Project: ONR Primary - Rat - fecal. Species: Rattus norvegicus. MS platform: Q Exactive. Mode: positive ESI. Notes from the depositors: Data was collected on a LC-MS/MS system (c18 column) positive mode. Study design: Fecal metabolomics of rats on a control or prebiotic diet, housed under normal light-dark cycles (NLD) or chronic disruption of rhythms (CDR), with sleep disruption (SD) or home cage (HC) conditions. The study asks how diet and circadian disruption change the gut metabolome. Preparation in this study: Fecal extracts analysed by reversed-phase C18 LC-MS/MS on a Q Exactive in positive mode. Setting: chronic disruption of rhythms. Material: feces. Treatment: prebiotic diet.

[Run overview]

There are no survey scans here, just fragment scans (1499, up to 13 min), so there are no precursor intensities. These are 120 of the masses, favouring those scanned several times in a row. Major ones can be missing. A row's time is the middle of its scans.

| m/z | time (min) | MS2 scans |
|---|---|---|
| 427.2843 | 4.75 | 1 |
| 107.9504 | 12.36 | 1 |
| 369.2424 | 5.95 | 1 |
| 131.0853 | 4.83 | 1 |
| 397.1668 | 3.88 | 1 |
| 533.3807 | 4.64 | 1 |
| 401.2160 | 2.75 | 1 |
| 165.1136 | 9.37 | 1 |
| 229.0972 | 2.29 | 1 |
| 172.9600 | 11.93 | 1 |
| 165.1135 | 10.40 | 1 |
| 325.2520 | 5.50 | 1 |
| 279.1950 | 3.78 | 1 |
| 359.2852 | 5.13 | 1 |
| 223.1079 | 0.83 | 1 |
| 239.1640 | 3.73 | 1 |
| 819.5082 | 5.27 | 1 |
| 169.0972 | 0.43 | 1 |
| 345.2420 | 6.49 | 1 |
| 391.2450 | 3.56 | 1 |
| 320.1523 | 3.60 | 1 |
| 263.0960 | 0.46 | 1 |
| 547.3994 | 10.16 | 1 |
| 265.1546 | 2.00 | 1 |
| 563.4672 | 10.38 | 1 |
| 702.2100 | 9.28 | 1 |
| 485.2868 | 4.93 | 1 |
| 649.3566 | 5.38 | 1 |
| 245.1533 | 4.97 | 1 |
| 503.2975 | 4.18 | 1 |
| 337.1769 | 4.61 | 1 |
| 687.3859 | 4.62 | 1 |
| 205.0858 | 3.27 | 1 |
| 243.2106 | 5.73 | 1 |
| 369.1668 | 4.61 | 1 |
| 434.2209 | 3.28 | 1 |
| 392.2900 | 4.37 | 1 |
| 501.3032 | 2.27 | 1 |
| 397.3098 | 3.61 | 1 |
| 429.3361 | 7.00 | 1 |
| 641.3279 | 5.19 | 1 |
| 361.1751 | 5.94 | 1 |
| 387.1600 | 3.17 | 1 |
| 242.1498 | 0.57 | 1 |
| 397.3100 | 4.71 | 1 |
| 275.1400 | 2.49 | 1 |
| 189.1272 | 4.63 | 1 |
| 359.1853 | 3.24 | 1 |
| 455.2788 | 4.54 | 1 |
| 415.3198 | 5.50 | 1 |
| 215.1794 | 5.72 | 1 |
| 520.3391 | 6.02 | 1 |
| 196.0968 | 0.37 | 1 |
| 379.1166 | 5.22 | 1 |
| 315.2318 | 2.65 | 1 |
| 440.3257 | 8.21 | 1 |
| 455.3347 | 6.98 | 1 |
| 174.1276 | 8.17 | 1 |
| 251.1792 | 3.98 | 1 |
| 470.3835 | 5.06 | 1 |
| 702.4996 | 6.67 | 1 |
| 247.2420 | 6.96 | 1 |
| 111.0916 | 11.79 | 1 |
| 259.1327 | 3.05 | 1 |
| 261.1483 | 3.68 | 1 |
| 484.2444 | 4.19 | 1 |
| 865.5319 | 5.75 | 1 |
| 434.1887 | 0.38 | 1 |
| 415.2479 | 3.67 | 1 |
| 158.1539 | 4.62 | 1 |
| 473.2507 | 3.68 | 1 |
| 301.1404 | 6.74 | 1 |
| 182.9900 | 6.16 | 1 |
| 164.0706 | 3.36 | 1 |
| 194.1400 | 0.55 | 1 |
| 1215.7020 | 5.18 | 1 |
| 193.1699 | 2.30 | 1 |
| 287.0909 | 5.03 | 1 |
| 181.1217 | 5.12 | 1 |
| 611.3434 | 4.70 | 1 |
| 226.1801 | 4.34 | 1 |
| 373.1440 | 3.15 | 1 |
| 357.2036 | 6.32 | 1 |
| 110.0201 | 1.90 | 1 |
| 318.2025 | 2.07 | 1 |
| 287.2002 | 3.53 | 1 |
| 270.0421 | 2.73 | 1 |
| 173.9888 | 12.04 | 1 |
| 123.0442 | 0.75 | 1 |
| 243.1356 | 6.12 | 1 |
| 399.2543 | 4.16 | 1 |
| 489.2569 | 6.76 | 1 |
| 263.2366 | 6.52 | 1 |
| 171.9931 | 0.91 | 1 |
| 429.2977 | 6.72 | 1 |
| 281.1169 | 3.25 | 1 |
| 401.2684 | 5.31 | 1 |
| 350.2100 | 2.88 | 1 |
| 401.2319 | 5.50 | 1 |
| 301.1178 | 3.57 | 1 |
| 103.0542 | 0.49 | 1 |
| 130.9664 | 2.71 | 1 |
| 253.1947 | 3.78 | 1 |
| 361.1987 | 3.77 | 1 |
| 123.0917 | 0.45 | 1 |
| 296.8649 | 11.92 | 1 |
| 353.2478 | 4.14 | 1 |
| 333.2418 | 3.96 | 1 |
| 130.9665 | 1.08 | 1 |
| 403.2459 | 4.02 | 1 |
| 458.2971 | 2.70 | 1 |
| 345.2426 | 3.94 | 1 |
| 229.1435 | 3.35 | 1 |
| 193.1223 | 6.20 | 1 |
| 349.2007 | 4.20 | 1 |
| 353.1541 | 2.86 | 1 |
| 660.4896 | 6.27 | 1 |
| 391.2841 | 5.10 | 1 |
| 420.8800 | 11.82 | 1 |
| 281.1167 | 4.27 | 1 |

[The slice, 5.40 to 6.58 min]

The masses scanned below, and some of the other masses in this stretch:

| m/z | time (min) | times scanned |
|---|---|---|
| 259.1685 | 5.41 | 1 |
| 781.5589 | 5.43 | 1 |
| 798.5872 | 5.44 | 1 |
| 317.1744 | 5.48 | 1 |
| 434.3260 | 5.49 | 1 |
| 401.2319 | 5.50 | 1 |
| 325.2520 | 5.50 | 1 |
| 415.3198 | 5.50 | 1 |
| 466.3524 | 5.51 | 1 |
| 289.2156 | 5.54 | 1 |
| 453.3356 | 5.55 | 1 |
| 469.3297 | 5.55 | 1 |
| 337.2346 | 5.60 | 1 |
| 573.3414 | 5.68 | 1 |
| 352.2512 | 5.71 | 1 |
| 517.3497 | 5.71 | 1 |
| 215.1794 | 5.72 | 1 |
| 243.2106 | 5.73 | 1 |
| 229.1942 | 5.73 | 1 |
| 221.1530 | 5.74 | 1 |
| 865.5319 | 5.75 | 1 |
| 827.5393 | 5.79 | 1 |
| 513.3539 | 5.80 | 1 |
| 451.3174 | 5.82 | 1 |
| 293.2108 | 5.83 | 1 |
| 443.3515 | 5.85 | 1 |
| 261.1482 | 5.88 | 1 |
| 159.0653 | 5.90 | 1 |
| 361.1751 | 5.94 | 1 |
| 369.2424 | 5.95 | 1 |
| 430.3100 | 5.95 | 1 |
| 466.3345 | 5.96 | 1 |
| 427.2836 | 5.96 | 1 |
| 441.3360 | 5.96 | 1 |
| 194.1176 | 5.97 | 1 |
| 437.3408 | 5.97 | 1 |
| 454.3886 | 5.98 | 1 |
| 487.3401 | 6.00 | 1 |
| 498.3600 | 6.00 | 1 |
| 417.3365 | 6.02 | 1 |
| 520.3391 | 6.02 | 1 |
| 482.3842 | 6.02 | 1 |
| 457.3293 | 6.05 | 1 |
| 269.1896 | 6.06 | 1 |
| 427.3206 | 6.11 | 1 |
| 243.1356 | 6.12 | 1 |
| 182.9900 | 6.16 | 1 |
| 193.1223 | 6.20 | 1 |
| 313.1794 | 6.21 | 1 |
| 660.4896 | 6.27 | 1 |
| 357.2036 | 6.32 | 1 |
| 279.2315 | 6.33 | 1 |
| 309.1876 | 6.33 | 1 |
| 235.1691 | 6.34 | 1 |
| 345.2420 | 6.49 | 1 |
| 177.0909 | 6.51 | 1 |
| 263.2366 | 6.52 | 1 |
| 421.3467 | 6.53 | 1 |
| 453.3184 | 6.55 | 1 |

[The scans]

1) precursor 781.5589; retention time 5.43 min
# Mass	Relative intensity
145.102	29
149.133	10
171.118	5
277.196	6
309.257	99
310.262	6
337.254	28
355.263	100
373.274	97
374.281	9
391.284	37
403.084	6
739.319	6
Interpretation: The ion is C48H77O8+. Likely class: Steroids and steroid derivatives.
Peak formulas, by exact mass: m/z 391.284 C24H39O4+; m/z 373.274 C24H37O3+; m/z 355.263 C24H35O2+; m/z 337.254 C24H33O+; m/z 309.257 C23H33+; m/z 277.196 C21H25+; m/z 171.118 C13H15+; m/z 149.133 C11H17+; m/z 145.102 C11H13+

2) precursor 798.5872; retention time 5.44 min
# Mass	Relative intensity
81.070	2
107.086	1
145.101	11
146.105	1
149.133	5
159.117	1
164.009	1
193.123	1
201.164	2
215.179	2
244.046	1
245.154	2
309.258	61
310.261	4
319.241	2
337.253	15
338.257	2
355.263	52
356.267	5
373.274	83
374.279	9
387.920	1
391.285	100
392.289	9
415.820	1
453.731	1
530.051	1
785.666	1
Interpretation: Likely 12-Ketolithocholic acid, CC(CCC(=O)O)C1CCC2C3CCC4CC(O)CCC4(C)C3CC(=O)C12C or a close isomer (C24H38O4, [2M+NH4]+). Likely class: Steroids and steroid derivatives. Another ion of the same compound would help confirm this.
Peak formulas, by exact mass: m/z 391.285 C24H39O4+; m/z 373.274 C24H37O3+; m/z 355.263 C24H35O2+; m/z 337.253 C24H33O+; m/z 309.258 C23H33+; m/z 149.133 C11H17+; m/z 145.101 C11H13+

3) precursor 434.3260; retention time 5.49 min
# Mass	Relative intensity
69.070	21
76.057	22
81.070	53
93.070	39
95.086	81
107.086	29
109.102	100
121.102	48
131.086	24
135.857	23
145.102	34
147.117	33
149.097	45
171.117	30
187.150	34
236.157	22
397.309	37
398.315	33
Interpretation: The ion is C26H44NO4+. Likely class: Prenol lipids.
Peak formulas, by exact mass: m/z 236.157 C18H20+•; m/z 171.117 C13H15+; m/z 149.097 C10H13O+; m/z 147.117 C11H15+; m/z 145.102 C11H13+; m/z 131.086 C10H11+; m/z 121.102 C9H13+; m/z 109.102 C8H13+; m/z 107.086 C8H11+; m/z 95.086 C7H11+; m/z 93.070 C7H9+; m/z 81.070 C6H9+; m/z 69.070 C5H9+

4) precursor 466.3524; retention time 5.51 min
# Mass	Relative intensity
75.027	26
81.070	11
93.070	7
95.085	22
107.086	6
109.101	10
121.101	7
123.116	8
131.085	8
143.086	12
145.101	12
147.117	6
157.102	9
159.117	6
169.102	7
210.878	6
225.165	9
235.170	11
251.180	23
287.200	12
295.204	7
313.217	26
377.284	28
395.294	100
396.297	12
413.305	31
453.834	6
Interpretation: Likely formula C27H44O5 ([M+NH4]+, ion C27H48NO5+). Likely class: Steroids and steroid derivatives.
Peak formulas, by exact mass: m/z 413.305 C27H41O3+; m/z 395.294 C27H39O2+; m/z 377.284 C27H37O+; m/z 251.180 C19H23+; m/z 235.170 C15H23O2+; m/z 225.165 C17H21+; m/z 169.102 C13H13+; m/z 159.117 C12H15+; m/z 157.102 C12H13+; m/z 147.117 C11H15+; m/z 145.101 C11H13+; m/z 143.086 C11H11+; m/z 131.085 C10H11+; m/z 123.116 C9H15+; m/z 121.101 C9H13+; m/z 109.101 C8H13+; m/z 107.086 C8H11+; m/z 95.085 C7H11+; m/z 93.070 C7H9+; m/z 81.070 C6H9+
Structure candidates for C27H44O5 [M+NH4]+, most likely first: 3alpha,12alpha-Dihydroxy-7-oxo-5beta-cholestan-26-oic acid, CC(CCCC(C)C1CCC2C3C(=O)CC4CC(O)CCC4(C)C3CC(O)C12C)C(=O)O: 8%; CC(C)CC1(O)CC(C)C2C1C(=O)C1C3C(O)C(O)C4CC(O)CCC4(C)C3CCC12C: 4%; C=CCC1C(O)C2C(CC(O)C3(C)C(C(C)CCC(=O)O)CCC23)C2(C)CCC(O)CC12: 3%; other: 85%

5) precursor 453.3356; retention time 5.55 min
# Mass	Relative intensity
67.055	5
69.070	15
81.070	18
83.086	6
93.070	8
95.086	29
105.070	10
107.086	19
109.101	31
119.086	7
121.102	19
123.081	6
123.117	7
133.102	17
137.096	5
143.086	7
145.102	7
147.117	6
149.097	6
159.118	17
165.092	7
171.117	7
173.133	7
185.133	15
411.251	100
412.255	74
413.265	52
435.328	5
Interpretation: Ion formula probably C30H45O3+.

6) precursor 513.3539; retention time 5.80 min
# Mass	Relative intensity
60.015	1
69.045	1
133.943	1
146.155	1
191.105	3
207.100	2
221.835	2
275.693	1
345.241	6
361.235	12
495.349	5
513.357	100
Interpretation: Likely formula C30H50O5 ([M+Na]+, ion C30H50NaO5+). Likely class: Prenol lipids.
Peak formulas, by exact mass: m/z 513.357 precursor; m/z 361.235 C20H34NaO4+; m/z 345.241 C20H34NaO3+; m/z 207.100 C10H16NaO3+; m/z 191.105 C10H16NaO2+

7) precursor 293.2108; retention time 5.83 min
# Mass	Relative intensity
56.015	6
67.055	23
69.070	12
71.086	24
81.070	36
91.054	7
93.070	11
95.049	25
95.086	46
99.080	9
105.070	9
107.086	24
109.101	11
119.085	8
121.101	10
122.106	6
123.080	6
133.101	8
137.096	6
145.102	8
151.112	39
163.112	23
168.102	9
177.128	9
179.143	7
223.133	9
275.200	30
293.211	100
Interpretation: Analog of FA 18:4; mass difference +15.9949, +O. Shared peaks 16, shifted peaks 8. Formula C18H28O3, [M+H]+. The link is tentative.
Peak formulas, by exact mass: m/z 293.211 precursor; m/z 275.200 C18H27O2+; m/z 223.133 C13H19O3+; m/z 179.143 C12H19O+; m/z 177.128 C12H17O+; m/z 163.112 C11H15O+; m/z 151.112 C10H15O+; m/z 137.096 C9H13O+; m/z 133.101 C10H13+; m/z 123.080 C8H11O+; m/z 121.101 C9H13+; m/z 119.085 C9H11+; m/z 109.101 C8H13+; m/z 107.086 C8H11+; m/z 105.070 C8H9+; m/z 99.080 C6H11O+; m/z 95.086 C7H11+; m/z 95.049 C6H7O+; m/z 93.070 C7H9+; m/z 91.054 C7H7+; m/z 81.070 C6H9+; m/z 71.086 C5H11+; m/z 69.070 C5H9+; m/z 67.055 C5H7+

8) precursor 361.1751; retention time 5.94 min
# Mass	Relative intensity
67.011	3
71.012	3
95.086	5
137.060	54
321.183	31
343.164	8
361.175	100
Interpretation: Ranked ion formulas (unconfirmed): C19H25N2O5+ 0.79. The first would be C19H24N2O5 as [M+H]+. Assuming C19H25N2O5+: assigned product ions: 343.164 C19H23N2O4+, 137.060 C8H9O2+, 95.086 C7H11+, 71.012 C3H3O2+.

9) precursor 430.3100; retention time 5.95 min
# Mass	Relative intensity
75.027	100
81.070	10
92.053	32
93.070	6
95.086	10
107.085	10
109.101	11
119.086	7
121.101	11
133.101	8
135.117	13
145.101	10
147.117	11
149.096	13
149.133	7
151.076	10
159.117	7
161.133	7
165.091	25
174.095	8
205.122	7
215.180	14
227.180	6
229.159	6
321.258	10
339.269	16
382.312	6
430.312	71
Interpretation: Fragments with one fitting formula: 161.133 C12H17+, 159.117 C12H15+, 149.133 C11H17+, 149.096 C10H13O+, 147.117 C11H15+, 145.101 C11H13+, 135.117 C10H15+, 133.101 C10H13+, 121.101 C9H13+, 119.086 C9H11+, 109.101 C8H13+, 107.085 C8H11+, 95.086 C7H11+, 93.070 C7H9+, 81.070 C6H9+. Ranked ion formulas (unconfirmed): C22H44N3O3S+ 0.13.

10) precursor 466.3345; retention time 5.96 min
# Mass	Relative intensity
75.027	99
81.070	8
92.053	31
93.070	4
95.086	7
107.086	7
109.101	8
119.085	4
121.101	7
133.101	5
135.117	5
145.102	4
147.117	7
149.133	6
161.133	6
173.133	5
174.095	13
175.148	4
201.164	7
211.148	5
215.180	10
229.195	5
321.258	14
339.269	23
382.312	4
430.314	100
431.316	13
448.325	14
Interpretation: [M+H]+ of C27H47NO3S; a weak lead is CSCCNC(=O)CCC(C)C1CCC2C3CCC4CC(O)CCC4(C)C3CC(O)C12C or something close to it. Likely class: Steroids and steroid derivatives.
Peak formulas, by exact mass: m/z 448.325 C27H46NO2S+; m/z 430.314 C27H44NOS+; m/z 382.312 C26H40NO+; m/z 339.269 C24H35O+; m/z 321.258 C24H33+; m/z 229.195 C17H25+; m/z 215.180 C16H23+; m/z 211.148 C16H19+; m/z 201.164 C15H21+; m/z 175.148 C13H19+; m/z 174.095 C8H16NOS+; m/z 173.133 C13H17+; m/z 161.133 C12H17+; m/z 149.133 C11H17+; m/z 147.117 C11H15+; m/z 145.102 C11H13+; m/z 135.117 C10H15+; m/z 133.101 C10H13+; m/z 121.101 C9H13+; m/z 119.085 C9H11+; m/z 109.101 C8H13+; m/z 107.086 C8H11+; m/z 95.086 C7H11+; m/z 93.070 C7H9+; m/z 92.053 C3H10NS+; m/z 81.070 C6H9+; m/z 75.027 C3H7S+
Structure candidates for C27H47NO3S [M+H]+, most likely first: CSCCNC(=O)CCC(C)C1CCC2C3CCC4CC(O)CCC4(C)C3CC(O)C12C: 30%; CSCCNC(=O)CCC(C)C1CCC2C3C(O)CC4CC(O)CCC4(C)C3CCC12C: 19%; other: 51%

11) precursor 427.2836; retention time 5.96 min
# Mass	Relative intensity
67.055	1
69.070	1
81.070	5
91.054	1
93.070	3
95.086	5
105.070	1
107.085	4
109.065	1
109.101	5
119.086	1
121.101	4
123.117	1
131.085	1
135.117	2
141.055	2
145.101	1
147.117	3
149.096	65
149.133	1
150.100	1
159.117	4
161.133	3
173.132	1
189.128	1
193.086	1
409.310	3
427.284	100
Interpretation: Ion formula probably C27H39O4+.
Peak formulas, by exact mass: m/z 427.284 precursor; m/z 161.133 C12H17+; m/z 159.117 C12H15+; m/z 149.096 C10H13O+; m/z 147.117 C11H15+; m/z 121.101 C9H13+; m/z 109.101 C8H13+; m/z 107.085 C8H11+; m/z 95.086 C7H11+; m/z 93.070 C7H9+; m/z 81.070 C6H9+

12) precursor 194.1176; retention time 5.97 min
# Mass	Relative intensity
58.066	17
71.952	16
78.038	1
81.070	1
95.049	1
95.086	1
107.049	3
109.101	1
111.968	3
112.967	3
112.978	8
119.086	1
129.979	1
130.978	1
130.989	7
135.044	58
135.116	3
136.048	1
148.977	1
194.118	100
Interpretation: Likely formula C11H16NO2 ([M]+, ion C11H16NO2+).
Peak formulas, by exact mass: m/z 194.118 precursor; m/z 135.116 C10H15+; m/z 135.044 C8H7O2+; m/z 107.049 C7H7O+; m/z 58.066 C3H8N+
Structure candidates for C11H16NO2 [M]+, most likely first: (4-carboxyphenyl)methyl-trimethylazanium, C[N+](C)(C)Cc1ccc(C(=O)O)cc1: 48%; (3-carboxyphenyl)methyl-trimethylazanium, C[N+](C)(C)Cc1cccc(C(=O)O)c1: 3%; other: 49%

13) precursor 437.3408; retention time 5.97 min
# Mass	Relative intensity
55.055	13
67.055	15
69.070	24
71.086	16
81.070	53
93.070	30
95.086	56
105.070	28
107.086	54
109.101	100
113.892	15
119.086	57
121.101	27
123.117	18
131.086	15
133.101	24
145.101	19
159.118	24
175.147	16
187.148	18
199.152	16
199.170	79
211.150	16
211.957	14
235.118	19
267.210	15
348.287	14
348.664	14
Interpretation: Ion formula probably C30H45O2+.
Peak formulas, by exact mass: m/z 267.210 C20H27+; m/z 199.170 C12H23O2+; m/z 187.148 C14H19+; m/z 175.147 C13H19+; m/z 159.118 C12H15+; m/z 145.101 C11H13+; m/z 133.101 C10H13+; m/z 131.086 C10H11+; m/z 123.117 C9H15+; m/z 121.101 C9H13+; m/z 119.086 C9H11+; m/z 109.101 C8H13+; m/z 107.086 C8H11+; m/z 105.070 C8H9+; m/z 95.086 C7H11+; m/z 93.070 C7H9+; m/z 81.070 C6H9+; m/z 71.086 C5H11+; m/z 69.070 C5H9+; m/z 67.055 C5H7+; m/z 55.055 C4H7+

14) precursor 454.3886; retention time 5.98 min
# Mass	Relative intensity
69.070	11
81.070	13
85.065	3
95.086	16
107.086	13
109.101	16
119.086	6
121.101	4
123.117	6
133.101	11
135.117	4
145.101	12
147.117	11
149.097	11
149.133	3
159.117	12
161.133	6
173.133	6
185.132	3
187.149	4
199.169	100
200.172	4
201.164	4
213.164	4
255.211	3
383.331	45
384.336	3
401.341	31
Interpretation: The ion is C27H52NO4+. Likely class: Steroids and steroid derivatives.
Peak formulas, by exact mass: m/z 401.341 C27H45O2+; m/z 383.331 C27H43O+; m/z 201.164 C15H21+; m/z 199.169 C12H23O2+; m/z 173.133 C13H17+; m/z 161.133 C12H17+; m/z 159.117 C12H15+; m/z 149.097 C10H13O+; m/z 147.117 C11H15+; m/z 145.101 C11H13+; m/z 133.101 C10H13+; m/z 123.117 C9H15+; m/z 121.101 C9H13+; m/z 119.086 C9H11+; m/z 109.101 C8H13+; m/z 107.086 C8H11+; m/z 95.086 C7H11+; m/z 81.070 C6H9+; m/z 69.070 C5H9+

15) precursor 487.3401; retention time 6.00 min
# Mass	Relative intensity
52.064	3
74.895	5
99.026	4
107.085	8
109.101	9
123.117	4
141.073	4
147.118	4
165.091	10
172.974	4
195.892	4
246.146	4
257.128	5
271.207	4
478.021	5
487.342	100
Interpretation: Ion formula probably C28H48NaO5+. Another ion of the same compound would help confirm this.

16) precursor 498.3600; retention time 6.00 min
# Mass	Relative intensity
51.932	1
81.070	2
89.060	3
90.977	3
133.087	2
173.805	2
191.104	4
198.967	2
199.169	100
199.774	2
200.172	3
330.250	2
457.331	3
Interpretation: Tentatively CCCCCCCCCC(=O)OCCOCCOCCOCCOCCOCCOCCO (C24H48O9, [M+NH4]+). Likely class: Fatty Acyls.
Peak formulas, by exact mass: m/z 199.169 C12H23O2+
Structure candidates for C24H48O9 [M+NH4]+, most likely first: CCCCCCCCCC(=O)OCCOCCOCCOCCOCCOCCOCCO: 70%; other: 30%

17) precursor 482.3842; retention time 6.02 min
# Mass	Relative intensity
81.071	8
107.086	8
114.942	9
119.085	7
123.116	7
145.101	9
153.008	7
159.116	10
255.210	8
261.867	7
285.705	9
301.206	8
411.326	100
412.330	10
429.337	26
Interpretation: Likely formula C28H48O5 ([M+NH4]+, ion C28H52NO5+). Likely class: Steroids and steroid derivatives.
Peak formulas, by exact mass: m/z 429.337 C28H45O3+; m/z 411.326 C28H43O2+; m/z 255.210 C19H27+; m/z 159.116 C12H15+; m/z 145.101 C11H13+; m/z 123.116 C9H15+; m/z 119.085 C9H11+; m/z 107.086 C8H11+; m/z 81.071 C6H9+
Structure candidates for C28H48O5 [M+NH4]+, most likely first: CC(CCC(C)C1CCC2C3C(O)CC4CC(O)CCC4(C)C3CC(O)C12C)C(C)C(=O)O: 6%; CCCCC1(O)CC2CC(O)CCC2(C)C2CC(O)C3(C)C(C(C)CCC(=O)O)CCC3C21: 5%; CC(CCCC(C)C1CCC2C3C(O)CC4CC(O)CCC4(C)C3CC(O)C12C)CC(=O)O: 3%; other: 86%

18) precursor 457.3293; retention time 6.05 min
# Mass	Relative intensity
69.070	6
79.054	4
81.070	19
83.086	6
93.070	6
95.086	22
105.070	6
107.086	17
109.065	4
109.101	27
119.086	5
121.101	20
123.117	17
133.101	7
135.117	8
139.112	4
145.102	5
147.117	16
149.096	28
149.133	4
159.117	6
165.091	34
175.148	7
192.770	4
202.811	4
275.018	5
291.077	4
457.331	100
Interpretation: Ion formula probably C29H45O4+. A better scan would help confirm this.
Peak formulas, by exact mass: m/z 457.331 precursor; m/z 175.148 C13H19+; m/z 165.091 C10H13O2+; m/z 159.117 C12H15+; m/z 149.133 C11H17+; m/z 149.096 C10H13O+; m/z 147.117 C11H15+; m/z 145.102 C11H13+; m/z 139.112 C9H15O+; m/z 135.117 C10H15+; m/z 133.101 C10H13+; m/z 123.117 C9H15+; m/z 121.101 C9H13+; m/z 119.086 C9H11+; m/z 109.101 C8H13+; m/z 109.065 C7H9O+; m/z 107.086 C8H11+; m/z 105.070 C8H9+; m/z 95.086 C7H11+; m/z 93.070 C7H9+; m/z 83.086 C6H11+; m/z 81.070 C6H9+; m/z 79.054 C6H7+; m/z 69.070 C5H9+

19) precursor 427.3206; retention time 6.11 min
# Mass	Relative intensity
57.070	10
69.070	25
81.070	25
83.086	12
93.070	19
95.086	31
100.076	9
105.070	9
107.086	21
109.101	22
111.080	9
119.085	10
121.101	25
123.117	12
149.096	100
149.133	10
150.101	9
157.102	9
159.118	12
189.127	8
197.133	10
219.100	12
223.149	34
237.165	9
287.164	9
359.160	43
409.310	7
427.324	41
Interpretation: Ion formula probably C28H43O3+.
Peak formulas, by exact mass: m/z 427.324 precursor; m/z 409.310 C28H41O2+; m/z 287.164 C18H23O3+; m/z 223.149 C17H19+; m/z 197.133 C15H17+; m/z 189.127 C13H17O+; m/z 159.118 C12H15+; m/z 157.102 C12H13+; m/z 149.133 C11H17+; m/z 149.096 C10H13O+; m/z 123.117 C9H15+; m/z 121.101 C9H13+; m/z 119.085 C9H11+; m/z 111.080 C7H11O+; m/z 109.101 C8H13+; m/z 107.086 C8H11+; m/z 105.070 C8H9+; m/z 95.086 C7H11+; m/z 93.070 C7H9+; m/z 83.086 C6H11+; m/z 81.070 C6H9+; m/z 69.070 C5H9+; m/z 57.070 C4H9+

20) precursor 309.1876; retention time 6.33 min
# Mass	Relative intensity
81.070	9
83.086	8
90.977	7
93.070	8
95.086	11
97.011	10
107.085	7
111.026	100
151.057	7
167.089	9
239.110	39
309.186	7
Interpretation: Fragments with one fitting formula: 107.085 C8H11+, 95.086 C7H11+, 93.070 C7H9+, 83.086 C6H11+, 81.070 C6H9+. Ranked ion formulas (unconfirmed): C18H29O2S+ 0.17.

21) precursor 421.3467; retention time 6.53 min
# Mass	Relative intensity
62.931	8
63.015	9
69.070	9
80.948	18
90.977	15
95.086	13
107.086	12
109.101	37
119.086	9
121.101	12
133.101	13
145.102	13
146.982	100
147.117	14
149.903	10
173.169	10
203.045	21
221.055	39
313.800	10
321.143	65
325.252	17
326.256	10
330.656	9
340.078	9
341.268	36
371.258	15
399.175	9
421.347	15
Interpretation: Fragments with one fitting formula: 147.117 C11H15+, 145.102 C11H13+, 133.101 C10H13+, 121.101 C9H13+, 119.086 C9H11+, 109.101 C8H13+, 107.086 C8H11+, 95.086 C7H11+, 69.070 C5H9+.

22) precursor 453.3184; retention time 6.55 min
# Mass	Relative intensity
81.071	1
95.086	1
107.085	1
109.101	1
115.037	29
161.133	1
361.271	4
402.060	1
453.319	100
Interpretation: Likely formula C24H46O6 ([M+Na]+, ion C24H46NaO6+).
Peak formulas, by exact mass: m/z 453.319 precursor; m/z 361.271 C21H38NaO3+; m/z 115.037 C3H8NaO3+; m/z 107.085 C8H11+

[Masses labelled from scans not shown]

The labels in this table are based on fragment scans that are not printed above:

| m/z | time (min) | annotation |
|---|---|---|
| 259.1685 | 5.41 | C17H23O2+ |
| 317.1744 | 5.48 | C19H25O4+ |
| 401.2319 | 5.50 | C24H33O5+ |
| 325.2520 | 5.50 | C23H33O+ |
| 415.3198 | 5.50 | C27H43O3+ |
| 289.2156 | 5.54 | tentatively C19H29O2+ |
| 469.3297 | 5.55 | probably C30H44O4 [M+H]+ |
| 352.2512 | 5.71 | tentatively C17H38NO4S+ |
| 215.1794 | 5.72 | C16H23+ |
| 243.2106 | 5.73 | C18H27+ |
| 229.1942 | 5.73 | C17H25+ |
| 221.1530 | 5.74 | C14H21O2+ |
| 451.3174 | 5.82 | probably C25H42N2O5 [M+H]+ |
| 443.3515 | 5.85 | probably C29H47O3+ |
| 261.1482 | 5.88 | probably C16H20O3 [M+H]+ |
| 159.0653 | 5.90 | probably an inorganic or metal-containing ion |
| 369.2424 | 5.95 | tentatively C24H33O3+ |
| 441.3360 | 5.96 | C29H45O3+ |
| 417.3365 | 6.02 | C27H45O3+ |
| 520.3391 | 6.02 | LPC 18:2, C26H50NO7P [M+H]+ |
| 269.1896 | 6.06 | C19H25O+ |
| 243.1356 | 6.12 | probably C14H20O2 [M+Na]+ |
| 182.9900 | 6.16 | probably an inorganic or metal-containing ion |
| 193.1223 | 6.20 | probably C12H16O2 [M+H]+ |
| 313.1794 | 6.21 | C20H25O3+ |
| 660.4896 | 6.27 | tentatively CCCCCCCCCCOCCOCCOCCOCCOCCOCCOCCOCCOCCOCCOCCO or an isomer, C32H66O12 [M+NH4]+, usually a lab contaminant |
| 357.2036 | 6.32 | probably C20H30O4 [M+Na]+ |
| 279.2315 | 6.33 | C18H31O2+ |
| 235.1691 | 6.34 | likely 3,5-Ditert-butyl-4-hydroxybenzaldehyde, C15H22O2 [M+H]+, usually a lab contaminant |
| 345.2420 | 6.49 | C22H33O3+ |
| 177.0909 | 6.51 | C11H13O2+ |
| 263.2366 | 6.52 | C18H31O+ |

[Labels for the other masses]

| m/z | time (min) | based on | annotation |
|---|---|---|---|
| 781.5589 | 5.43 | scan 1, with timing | probably [2M+H]+ of the molecule that gives 798.5872 (likely 12-Ketolithocholic acid or an isomer) |
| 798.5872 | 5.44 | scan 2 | likely 12-Ketolithocholic acid or an isomer, C24H38O4 [2M+NH4]+ |
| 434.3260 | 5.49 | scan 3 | C26H44NO4+ |
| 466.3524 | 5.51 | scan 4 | probably C27H44O5 [M+NH4]+ |
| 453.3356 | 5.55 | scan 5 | tentatively C30H45O3+ |
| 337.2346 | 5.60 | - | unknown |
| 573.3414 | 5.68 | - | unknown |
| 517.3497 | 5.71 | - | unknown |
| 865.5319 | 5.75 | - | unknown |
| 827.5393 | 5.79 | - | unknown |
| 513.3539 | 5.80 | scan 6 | probably C30H50O5 [M+Na]+ |
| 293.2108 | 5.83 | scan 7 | probably C18H28O3 [M+H]+ |
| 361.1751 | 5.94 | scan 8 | unknown |
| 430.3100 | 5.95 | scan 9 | unknown |
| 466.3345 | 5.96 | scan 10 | tentatively CSCCNC(=O)CCC(C)C1CCC2C3CCC4CC(O)CCC4(C)C3CC(O)C12C or an isomer, C27H47NO3S [M+H]+ |
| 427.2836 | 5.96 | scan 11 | tentatively C27H39O4+ |
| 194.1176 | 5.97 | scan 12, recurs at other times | probably C11H16NO2 [M]+ (perhaps background, or a peak's tail) |
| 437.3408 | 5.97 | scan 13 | tentatively C30H45O2+ |
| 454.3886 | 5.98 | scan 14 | C27H52NO4+ |
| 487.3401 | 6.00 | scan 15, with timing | probably [M+Na]+ of the molecule that gives 482.3842 (C28H48O5) |
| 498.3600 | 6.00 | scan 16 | tentatively CCCCCCCCCC(=O)OCCOCCOCCOCCOCCOCCOCCO, C24H48O9 [M+NH4]+, usually a lab contaminant |
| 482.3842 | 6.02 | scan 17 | probably C28H48O5 [M+NH4]+ |
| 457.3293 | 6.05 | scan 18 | tentatively C29H45O4+ |
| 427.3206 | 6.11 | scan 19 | tentatively C28H43O3+ |
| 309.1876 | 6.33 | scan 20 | unknown |
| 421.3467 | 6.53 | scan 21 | unknown |
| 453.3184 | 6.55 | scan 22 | probably C24H46O6 [M+Na]+ |

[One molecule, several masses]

- At 5.44 min, 2 masses probably come from one molecule, likely 12-Ketolithocholic acid or an isomer (C24H38O4): 798.5872 [2M+NH4]+ and 781.5589 [2M+H]+.
- At 6.02 min, 2 masses probably come from one molecule, C28H48O5: 482.3842 [M+NH4]+ and 487.3401 [M+Na]+.